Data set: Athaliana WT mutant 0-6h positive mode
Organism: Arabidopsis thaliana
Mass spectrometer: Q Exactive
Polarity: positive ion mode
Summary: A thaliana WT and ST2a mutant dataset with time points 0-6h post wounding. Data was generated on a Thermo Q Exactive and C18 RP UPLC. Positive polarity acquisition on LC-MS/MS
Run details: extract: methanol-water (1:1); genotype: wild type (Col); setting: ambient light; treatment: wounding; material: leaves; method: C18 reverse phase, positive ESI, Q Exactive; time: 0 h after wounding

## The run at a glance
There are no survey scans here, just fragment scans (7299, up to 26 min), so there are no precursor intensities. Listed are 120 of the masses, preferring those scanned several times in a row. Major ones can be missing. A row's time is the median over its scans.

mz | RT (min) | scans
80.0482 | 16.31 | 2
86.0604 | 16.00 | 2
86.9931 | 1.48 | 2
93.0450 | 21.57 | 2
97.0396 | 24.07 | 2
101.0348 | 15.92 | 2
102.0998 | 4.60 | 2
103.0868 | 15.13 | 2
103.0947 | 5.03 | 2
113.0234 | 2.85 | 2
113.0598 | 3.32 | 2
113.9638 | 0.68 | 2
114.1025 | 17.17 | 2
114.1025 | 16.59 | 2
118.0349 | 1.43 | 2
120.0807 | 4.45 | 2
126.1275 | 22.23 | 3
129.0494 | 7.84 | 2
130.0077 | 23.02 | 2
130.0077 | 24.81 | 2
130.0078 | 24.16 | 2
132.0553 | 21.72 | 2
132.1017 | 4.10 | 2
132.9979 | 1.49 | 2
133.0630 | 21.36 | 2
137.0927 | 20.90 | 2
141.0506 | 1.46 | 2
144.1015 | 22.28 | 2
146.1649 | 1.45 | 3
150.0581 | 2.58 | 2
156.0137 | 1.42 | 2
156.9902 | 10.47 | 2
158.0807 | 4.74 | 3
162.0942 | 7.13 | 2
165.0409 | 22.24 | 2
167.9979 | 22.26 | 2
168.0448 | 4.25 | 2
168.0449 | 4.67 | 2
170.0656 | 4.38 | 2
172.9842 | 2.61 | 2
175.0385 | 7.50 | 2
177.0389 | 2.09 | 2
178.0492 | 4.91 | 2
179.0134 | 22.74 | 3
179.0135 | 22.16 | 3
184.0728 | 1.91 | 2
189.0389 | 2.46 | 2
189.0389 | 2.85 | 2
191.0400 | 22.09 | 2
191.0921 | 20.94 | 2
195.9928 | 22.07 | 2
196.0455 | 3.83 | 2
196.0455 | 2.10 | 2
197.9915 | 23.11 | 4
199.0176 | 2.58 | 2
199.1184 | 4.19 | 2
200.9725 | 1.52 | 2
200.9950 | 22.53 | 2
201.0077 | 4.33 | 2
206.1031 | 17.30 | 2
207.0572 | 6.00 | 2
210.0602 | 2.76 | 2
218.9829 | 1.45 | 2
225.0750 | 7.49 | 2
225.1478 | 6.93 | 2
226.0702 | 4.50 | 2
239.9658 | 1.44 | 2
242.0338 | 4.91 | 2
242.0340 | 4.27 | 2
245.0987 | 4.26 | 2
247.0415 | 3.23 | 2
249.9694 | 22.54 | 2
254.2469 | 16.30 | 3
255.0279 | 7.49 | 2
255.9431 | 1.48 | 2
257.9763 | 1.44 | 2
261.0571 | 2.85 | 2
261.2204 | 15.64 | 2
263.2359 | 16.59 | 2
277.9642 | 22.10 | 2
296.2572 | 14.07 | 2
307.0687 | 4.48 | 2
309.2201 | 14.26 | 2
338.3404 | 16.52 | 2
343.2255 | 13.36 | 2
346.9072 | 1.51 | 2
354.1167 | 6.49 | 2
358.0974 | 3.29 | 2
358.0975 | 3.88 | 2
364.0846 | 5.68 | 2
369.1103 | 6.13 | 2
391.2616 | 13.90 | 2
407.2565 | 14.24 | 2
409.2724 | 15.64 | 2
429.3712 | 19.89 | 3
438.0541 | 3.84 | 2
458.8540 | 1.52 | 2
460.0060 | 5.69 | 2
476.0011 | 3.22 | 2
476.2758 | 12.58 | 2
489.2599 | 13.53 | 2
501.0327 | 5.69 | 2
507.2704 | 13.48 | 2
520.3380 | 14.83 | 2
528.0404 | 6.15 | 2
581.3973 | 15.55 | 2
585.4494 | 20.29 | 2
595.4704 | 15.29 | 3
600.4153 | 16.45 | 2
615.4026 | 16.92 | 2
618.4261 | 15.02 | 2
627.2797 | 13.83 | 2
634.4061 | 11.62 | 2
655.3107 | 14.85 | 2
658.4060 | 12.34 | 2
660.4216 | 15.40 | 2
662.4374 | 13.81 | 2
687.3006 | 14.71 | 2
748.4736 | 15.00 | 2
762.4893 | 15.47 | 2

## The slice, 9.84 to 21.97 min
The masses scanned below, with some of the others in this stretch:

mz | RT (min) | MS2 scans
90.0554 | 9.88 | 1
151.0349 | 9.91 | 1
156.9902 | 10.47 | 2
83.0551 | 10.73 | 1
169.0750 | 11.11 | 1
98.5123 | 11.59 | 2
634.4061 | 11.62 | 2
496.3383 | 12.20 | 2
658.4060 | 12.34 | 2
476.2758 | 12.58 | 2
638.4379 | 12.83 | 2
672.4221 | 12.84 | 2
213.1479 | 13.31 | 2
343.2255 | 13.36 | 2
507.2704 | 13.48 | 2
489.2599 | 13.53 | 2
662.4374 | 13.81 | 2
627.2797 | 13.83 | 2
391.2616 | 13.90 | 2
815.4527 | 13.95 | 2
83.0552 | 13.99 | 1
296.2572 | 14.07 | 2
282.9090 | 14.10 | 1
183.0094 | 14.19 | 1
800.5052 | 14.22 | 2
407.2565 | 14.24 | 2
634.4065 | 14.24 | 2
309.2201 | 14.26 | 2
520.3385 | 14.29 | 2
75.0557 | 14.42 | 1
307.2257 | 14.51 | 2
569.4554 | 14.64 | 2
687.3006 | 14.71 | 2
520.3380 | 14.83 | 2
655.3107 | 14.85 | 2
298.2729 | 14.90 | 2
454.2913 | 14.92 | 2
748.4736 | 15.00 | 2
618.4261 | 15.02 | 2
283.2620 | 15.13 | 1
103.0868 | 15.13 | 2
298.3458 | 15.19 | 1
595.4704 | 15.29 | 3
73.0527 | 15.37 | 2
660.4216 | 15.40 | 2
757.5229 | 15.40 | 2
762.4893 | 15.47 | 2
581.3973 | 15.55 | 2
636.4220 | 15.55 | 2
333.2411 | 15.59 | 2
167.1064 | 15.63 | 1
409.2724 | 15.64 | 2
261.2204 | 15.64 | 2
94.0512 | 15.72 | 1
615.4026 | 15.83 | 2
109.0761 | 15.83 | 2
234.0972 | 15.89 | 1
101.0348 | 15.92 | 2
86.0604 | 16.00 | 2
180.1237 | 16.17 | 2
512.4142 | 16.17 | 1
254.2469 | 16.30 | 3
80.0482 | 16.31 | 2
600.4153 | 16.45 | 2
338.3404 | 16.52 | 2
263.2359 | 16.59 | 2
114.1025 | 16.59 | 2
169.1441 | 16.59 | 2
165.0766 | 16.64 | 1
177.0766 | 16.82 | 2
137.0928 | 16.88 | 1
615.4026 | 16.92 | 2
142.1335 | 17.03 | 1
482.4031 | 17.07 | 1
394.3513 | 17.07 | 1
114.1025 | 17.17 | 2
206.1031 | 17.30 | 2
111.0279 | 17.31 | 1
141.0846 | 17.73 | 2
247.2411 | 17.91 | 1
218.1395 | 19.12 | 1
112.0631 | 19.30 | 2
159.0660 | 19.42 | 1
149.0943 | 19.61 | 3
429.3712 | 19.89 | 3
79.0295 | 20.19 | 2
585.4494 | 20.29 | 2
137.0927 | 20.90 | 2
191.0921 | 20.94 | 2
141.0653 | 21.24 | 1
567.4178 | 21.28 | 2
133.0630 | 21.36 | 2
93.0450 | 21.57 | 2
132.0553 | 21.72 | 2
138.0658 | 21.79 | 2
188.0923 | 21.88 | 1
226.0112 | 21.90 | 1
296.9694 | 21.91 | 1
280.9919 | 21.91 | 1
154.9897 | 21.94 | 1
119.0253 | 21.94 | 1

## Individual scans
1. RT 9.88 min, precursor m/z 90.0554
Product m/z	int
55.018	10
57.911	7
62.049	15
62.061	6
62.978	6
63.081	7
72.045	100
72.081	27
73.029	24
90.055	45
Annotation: Likely formula C3H7NO2 ([M+H]+, ion C3H8NO2+). (p = 0.72).
Annotated peaks: 55.018: C3H3O+ (H2O + NH3 lost) | 62.061: C2H8NO+ (CO lost) | 72.045: C3H6NO+ (H2O lost) | 73.029: C3H5O2+ (NH3 lost) | 90.055: C3H8NO2+ (precursor)
Chance of each structure for C3H7NO2 [M+H]+: Alanine, CC(N)C(=O)O, p=0.10 | 1-amino-1-hydroxypropan-2-one, CC(=O)C(N)O, p=0.06 | Lactamide, CC(O)C(N)=O, p=0.03 | other, p=0.81

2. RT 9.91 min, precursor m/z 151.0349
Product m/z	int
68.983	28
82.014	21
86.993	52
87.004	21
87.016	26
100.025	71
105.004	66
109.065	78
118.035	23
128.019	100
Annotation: Not annotated.

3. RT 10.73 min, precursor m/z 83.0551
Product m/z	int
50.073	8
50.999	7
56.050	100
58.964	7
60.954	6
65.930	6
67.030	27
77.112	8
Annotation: Unknown.

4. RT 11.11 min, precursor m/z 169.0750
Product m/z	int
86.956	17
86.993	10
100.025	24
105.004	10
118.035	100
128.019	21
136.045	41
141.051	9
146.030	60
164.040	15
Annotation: Not annotated.

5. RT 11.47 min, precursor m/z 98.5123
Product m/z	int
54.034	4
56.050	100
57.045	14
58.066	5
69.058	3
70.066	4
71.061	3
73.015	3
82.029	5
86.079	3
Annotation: Unknown.

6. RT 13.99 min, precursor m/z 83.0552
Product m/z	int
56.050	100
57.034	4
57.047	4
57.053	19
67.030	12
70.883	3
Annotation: Unknown.

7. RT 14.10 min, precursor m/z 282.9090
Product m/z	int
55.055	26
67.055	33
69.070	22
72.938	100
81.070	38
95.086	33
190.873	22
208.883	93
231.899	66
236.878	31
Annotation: By mass alone: 81.070 C6H9+, 69.070 C5H9+, 67.055 C5H7+, 55.055 C4H7+.

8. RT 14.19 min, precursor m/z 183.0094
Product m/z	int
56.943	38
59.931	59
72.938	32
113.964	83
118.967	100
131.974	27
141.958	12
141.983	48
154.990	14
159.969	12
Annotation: Reads as inorganic or metal-containing ion. (p = 0.80)

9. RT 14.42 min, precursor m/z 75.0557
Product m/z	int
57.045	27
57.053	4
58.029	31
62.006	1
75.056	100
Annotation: Best ion formula, uncertain: C2H7N2O+. (p = 0.83).
Annotated peaks: 57.045: C2H5N2+ (H2O lost) | 58.029: C2H4NO+ (NH3 lost) | 75.056: C2H7N2O+ (precursor)
Chance of each structure for C2H6N2O [M+H]+: Acethydrazide, CC(=O)NN, p=0.09 | 1-hydroxyaziridin-2-amine, NC1CN1O, p=0.09 | Methylurea, CNC(N)=O, p=0.06 | 3-aminoaziridin-2-ol, NC1NC1O, p=0.06 | other, p=0.70

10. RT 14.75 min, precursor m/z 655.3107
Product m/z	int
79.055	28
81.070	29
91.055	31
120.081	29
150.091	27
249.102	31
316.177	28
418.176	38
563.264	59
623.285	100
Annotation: Likely formula C37H42N4O7 ([M+H]+, ion C37H43N4O7+). (p = 0.84). Class: Tetrapyrroles and derivatives.
Annotated peaks: 79.055: C6H7+ | 81.070: C6H9+ | 91.055: C7H7+ | 120.081: C8H10N+ | 150.091: C9H12NO+ | 249.102: C16H13N2O+ | 316.177: C15H26NO6+ | 418.176: C24H24N3O4+ | 563.264: C31H37N3O7+• | 623.285: C36H39N4O6+ (CH4O lost)

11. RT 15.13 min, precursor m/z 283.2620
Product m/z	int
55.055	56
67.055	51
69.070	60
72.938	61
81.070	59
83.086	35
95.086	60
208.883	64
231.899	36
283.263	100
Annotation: Ion formula C18H35O2+; adduct and structure open. (p = 1.00).
Annotated peaks: 55.055: C4H7+ | 67.055: C5H7+ | 69.070: C5H9+ | 81.070: C6H9+ | 83.086: C6H11+ | 95.086: C7H11+ | 283.263: C18H35O2+ (precursor)

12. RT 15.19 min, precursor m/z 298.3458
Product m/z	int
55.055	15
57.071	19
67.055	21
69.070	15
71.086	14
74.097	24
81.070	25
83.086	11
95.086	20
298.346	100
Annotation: Ion formula C20H44N+; adduct and structure open.

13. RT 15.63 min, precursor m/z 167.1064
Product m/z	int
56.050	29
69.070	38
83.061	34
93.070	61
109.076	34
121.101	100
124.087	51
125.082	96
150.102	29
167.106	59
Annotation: Losses from the precursor: CH2O2 to 121.101. By mass alone: 124.087 C6H10N3+, 121.101 C9H13+, 109.076 C6H9N2+, 93.070 C7H9+, 69.070 C5H9+.

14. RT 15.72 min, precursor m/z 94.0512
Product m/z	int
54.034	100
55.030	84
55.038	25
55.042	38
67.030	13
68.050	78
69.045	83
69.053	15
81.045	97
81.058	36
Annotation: By mass alone: 81.045 C4H5N2+, 54.034 C3H4N+.

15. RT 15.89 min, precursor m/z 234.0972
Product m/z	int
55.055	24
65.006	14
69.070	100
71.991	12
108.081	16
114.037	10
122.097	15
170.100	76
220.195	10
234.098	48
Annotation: 1-isothiocyanato-8-methanesulfinyloctane, C[S+]([O-])CCCCCCCCN=C=S or a close isomer (C10H19NOS2, [M+H]+). (p = 0.90). Class: Sulfoxides.
Annotated peaks: 55.055: C4H7+ | 65.006: CH5OS+ | 69.070: C5H9+ | 71.991: C2H2NS+ | 108.081: C7H10N+ | 114.037: C5H8NS+ | 122.097: C8H12N+ | 170.100: C9H16NS+ (CH4OS lost) | 234.098: C10H20NOS2+ (precursor)
Chance of each structure for C10H19NOS2 [M+H]+: 1-isothiocyanato-8-methanesulfinyloctane, C[S+]([O-])CCCCCCCCN=C=S, p=0.37 | other, p=0.63

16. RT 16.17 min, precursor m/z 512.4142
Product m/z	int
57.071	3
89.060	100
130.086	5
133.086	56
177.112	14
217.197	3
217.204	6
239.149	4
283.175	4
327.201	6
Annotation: Likely formula C26H54O8 ([M+NH4]+, ion C26H58NO8+). (p = 0.94). Class: Organooxygen compounds.
Annotated peaks: 89.060: C4H9O2+ | 133.086: C6H13O3+ | 177.112: C8H17O4+

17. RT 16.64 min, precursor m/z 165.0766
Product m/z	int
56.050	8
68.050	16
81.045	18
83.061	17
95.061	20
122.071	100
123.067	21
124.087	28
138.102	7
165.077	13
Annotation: Ion formula C7H9N4O+; adduct and structure open. (p = 0.99).
Annotated peaks: 56.050: C3H6N+ | 68.050: C4H6N+ (C3H3N3O lost) | 81.045: C4H5N2+ (C3H4N2O lost) | 83.061: C4H7N2+ (C3H2N2O lost) | 95.061: C5H7N2+ (C2H2N2O lost) | 122.071: C6H8N3+ (HNCO lost) | 123.067: C5H7N4+ (C2H2O lost) | 165.077: C7H9N4O+ (precursor)

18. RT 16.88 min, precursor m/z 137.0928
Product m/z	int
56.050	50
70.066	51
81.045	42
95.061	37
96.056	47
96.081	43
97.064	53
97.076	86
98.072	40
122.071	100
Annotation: By mass alone: 122.071 C6H8N3+, 70.066 C4H8N+.

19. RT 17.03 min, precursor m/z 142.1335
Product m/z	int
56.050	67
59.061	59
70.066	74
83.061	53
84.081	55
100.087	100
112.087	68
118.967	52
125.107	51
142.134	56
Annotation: Ion formula C7H16N3+; adduct and structure open. (p = 0.99).
Annotated peaks: 56.050: C3H6N+ (C4H10N2 lost) | 59.061: C2H7N2+ (C5H9N lost) | 70.066: C4H8N+ (C3H8N2 lost) | 83.061: C4H7N2+ (C3H9N lost) | 84.081: C5H10N+ (C2H6N2 lost) | 100.087: C4H10N3+ (C3H6 lost) | 112.087: C5H10N3+ (C2H6 lost) | 125.107: C7H13N2+ (NH3 lost) | 142.134: C7H16N3+ (precursor)

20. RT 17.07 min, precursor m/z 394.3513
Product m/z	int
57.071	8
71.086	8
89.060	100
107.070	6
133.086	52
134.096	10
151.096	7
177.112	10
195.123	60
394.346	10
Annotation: Likely formula C21H44O5 ([M+NH4]+, ion C21H48NO5+). (p = 0.96). Class: Organooxygen compounds.
Annotated peaks: 57.071: C4H9+ | 71.086: C5H11+ | 107.070: C4H11O3+ | 151.096: C6H15O4+ | 195.123: C8H19O5+
Chance of each structure for C21H44O5 [M+NH4]+: 2-[2-[2-(2-tridecoxyethoxy)ethoxy]ethoxy]ethanol, CCCCCCCCCCCCCOCCOCCOCCOCCO, p=0.13 | 2-[2-[2-(2-tridecan-7-yloxyethoxy)ethoxy]ethoxy]ethanol, CCCCCCC(CCCCCC)OCCOCCOCCOCCO, p=0.06 | CCCCCCCCCCCC(C)OCCOCCOCCOCCO (in silico), p=0.04 | other, p=0.77

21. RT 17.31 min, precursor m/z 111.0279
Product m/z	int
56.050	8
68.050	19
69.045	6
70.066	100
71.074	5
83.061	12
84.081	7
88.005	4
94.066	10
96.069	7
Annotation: By mass alone: 56.050 C3H6N+.

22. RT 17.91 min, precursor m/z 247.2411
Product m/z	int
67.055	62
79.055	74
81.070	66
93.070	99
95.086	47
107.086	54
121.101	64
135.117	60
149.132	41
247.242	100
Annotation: Ion formula C18H31+; adduct and structure open. (p = 1.00).
Annotated peaks: 67.055: C5H7+ | 79.055: C6H7+ | 81.070: C6H9+ | 93.070: C7H9+ | 95.086: C7H11+ | 107.086: C8H11+ | 121.101: C9H13+ | 135.117: C10H15+ | 149.132: C11H17+ (C7H14 lost) | 247.242: C18H31+ (precursor)

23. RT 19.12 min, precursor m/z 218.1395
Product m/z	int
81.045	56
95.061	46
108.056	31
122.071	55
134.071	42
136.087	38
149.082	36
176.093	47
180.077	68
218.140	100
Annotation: Ion formula C11H16N5+; adduct and structure open. This ion alone may not settle the call. (p = 0.98).
Annotated peaks: 81.045: C4H5N2+ | 95.061: C5H7N2+ | 108.056: C5H6N3+ | 122.071: C6H8N3+ (C5H8N2 lost) | 134.071: C7H8N3+ (C4H8N2 lost) | 136.087: C7H10N3+ (C4H6N2 lost) | 149.082: C7H9N4+ (C4H7N lost) | 176.093: C8H10N5+ (C3H6 lost) | 218.140: C11H16N5+ (precursor)

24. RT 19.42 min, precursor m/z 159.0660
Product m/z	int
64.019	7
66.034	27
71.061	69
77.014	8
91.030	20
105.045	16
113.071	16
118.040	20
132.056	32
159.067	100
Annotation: Likely formula C8H6N4 ([M+H]+, ion C8H7N4+). (p = 0.77).
Annotated peaks: 64.019: C4H2N+ (C4H5N3 lost) | 66.034: C4H4N+ (C4H3N3 lost) | 77.014: C4HN2+ (C4H6N2 lost) | 91.030: C5H3N2+ (C3H4N2 lost) | 105.045: C6H5N2+ (C2H2N2 lost) | 118.040: C6H4N3+ (C2H3N lost) | 132.056: C7H6N3+ (HCN lost) | 159.067: C8H7N4+ (precursor)
Chance of each structure for C8H6N4 [M+H]+: 5,6-dimethylpyrazine-2,3-dicarbonitrile, Cc1nc(C#N)c(C#N)nc1C, p=0.06 | 3,6-dimethylpyrazine-2,5-dicarbonitrile, Cc1nc(C#N)c(C)nc1C#N, p=0.04 | other, p=0.90

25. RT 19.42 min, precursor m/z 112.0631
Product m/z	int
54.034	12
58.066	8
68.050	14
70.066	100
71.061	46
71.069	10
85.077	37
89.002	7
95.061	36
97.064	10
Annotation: By mass alone: 95.061 C5H7N2+, 71.061 C3H7N2+, 70.066 C4H8N+, 68.050 C4H6N+, 58.066 C3H8N+, 54.034 C3H4N+.

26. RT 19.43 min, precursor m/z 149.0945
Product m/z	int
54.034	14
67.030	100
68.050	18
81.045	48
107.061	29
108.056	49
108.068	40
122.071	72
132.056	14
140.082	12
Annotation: By mass alone: 122.071 C6H8N3+, 108.056 C5H6N3+, 107.061 C6H7N2+, 81.045 C4H5N2+.

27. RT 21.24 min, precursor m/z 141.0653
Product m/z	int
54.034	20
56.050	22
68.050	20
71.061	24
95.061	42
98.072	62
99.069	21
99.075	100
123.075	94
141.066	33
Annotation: Likely formula C6H8N2O2 ([M+H]+, ion C6H9N2O2+).

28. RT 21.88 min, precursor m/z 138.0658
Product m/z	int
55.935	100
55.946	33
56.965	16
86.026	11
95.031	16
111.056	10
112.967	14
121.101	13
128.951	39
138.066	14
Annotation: Best ion formula, uncertain: C6H8N3O+. Much of the strong signal is not assigned to this ion.

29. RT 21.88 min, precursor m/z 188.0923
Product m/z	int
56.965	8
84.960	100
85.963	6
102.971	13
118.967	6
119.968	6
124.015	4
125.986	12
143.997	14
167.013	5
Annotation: Ion formula C9H10N5+; adduct and structure open. A better scan would help confirm this. Much of the strong signal is not assigned to this ion.

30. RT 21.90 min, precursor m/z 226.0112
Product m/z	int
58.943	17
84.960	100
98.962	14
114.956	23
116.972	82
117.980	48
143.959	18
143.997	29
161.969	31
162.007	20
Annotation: Reads as inorganic or metal-containing ion. (p = 0.80)

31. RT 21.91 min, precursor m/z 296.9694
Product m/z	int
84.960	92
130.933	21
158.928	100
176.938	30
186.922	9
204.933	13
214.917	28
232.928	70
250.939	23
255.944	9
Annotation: Reads as inorganic or metal-containing ion. (p = 0.80)

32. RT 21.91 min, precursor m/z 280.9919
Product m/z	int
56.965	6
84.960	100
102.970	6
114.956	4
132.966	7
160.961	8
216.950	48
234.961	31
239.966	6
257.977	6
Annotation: Reads as inorganic or metal-containing ion. (p = 0.80)

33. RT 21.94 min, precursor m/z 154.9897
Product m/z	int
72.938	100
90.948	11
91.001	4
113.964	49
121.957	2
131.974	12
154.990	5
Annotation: Reads as inorganic or metal-containing ion. (p = 0.80)

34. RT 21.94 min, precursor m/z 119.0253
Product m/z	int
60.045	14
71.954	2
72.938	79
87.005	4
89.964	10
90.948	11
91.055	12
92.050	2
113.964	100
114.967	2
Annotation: Reads as inorganic or metal-containing ion. (p = 0.80)

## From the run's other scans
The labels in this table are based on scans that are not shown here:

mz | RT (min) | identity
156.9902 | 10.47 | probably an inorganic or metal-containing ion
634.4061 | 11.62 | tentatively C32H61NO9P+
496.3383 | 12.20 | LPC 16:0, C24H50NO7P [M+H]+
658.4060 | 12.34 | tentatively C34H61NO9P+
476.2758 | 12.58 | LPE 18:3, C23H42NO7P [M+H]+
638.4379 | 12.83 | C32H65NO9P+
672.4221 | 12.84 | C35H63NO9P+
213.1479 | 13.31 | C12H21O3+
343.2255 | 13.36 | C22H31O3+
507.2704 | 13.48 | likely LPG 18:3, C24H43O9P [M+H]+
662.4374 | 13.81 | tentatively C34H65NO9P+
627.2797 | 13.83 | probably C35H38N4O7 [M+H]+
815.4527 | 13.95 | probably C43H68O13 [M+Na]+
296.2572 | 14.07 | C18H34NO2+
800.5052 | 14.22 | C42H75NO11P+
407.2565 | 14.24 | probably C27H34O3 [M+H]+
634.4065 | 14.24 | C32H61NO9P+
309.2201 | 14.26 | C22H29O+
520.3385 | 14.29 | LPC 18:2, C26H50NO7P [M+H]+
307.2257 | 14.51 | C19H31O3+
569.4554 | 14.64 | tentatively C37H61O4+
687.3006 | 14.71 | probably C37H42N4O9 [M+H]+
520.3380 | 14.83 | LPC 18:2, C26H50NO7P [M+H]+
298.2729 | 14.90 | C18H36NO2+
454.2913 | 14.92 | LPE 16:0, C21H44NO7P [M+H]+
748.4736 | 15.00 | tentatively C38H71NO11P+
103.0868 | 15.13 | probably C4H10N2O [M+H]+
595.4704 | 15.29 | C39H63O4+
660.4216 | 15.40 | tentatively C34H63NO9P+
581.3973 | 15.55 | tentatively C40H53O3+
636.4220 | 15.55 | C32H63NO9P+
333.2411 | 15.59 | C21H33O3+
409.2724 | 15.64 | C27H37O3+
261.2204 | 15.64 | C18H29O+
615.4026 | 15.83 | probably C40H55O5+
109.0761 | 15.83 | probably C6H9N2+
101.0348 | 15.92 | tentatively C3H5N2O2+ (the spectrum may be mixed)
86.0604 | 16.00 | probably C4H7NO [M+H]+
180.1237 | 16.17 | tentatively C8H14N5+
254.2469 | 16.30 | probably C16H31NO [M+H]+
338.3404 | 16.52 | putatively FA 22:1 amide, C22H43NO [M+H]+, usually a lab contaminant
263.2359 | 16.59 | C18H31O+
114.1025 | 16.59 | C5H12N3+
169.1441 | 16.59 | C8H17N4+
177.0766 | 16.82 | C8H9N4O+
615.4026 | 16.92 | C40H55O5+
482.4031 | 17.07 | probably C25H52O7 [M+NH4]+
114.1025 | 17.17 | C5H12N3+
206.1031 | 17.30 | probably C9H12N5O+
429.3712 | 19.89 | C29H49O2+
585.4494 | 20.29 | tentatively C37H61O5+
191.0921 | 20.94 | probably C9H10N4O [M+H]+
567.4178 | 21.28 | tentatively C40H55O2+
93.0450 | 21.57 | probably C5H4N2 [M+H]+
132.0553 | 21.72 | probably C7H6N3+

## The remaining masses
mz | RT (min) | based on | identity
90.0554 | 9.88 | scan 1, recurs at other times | probably C3H7NO2 [M+H]+ (perhaps background, or a peak's tail)
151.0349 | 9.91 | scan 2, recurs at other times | not assigned (perhaps background, or a peak's tail)
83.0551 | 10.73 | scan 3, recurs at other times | not assigned (perhaps background, or a peak's tail)
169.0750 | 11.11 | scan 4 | not assigned
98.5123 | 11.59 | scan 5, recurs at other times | not assigned (perhaps background, or a peak's tail)
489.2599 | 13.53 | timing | probably [M+H-H2O]+ of the molecule that gives 507.2704 (likely LPG 18:3)
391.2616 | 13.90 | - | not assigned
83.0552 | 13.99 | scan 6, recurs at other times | not assigned (perhaps background, or a peak's tail)
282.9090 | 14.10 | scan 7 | not assigned
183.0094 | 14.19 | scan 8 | probably an inorganic or metal-containing ion
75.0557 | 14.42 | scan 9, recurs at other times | tentatively C2H7N2O+ (perhaps background, or a peak's tail)
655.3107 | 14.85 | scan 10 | probably C37H42N4O7 [M+H]+
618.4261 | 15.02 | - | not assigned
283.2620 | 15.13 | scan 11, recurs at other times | C18H35O2+ (perhaps background, or a peak's tail)
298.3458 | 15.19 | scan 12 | probably C20H44N+
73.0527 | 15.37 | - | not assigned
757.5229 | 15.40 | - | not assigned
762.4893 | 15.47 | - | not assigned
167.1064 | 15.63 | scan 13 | not assigned
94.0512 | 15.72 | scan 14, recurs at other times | not assigned (perhaps background, or a peak's tail)
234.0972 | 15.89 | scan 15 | 1-isothiocyanato-8-methanesulfinyloctane or an isomer, C10H19NOS2 [M+H]+
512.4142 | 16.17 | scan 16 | probably C26H54O8 [M+NH4]+
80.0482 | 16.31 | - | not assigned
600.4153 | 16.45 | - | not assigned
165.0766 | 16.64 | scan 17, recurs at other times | C7H9N4O+ (perhaps background, or a peak's tail)
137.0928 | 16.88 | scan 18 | not assigned
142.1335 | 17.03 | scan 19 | C7H16N3+
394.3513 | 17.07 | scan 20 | probably C21H44O5 [M+NH4]+
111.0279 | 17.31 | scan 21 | not assigned
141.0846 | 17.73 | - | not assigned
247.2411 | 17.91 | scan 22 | C18H31+
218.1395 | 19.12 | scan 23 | probably C11H16N5+
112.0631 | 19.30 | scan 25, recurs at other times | not assigned (perhaps background, or a peak's tail)
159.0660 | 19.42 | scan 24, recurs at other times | probably C8H6N4 [M+H]+ (perhaps background, or a peak's tail)
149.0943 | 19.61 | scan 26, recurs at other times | not assigned (perhaps background, or a peak's tail)
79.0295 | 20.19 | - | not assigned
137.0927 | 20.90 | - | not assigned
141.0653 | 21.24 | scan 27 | probably C6H8N2O2 [M+H]+
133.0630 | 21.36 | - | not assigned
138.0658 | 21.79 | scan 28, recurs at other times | tentatively C6H8N3O+ (the spectrum may be mixed) (perhaps background, or a peak's tail)
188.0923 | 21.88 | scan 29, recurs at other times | probably C9H10N5+ (the spectrum may be mixed) (perhaps background, or a peak's tail)
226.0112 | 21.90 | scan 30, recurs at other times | probably an inorganic or metal-containing ion (perhaps background, or a peak's tail)
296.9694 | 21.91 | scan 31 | probably an inorganic or metal-containing ion
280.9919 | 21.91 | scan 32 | probably an inorganic or metal-containing ion
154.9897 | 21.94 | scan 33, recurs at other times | probably an inorganic or metal-containing ion (perhaps background, or a peak's tail)
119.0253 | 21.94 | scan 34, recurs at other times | probably an inorganic or metal-containing ion (perhaps background, or a peak's tail)

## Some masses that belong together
- At 13.48 min, 2 masses probably come from one molecule, likely LPG 18:3 (C24H43O9P): 507.2704 [M+H]+ and 489.2599 [M+H-H2O]+.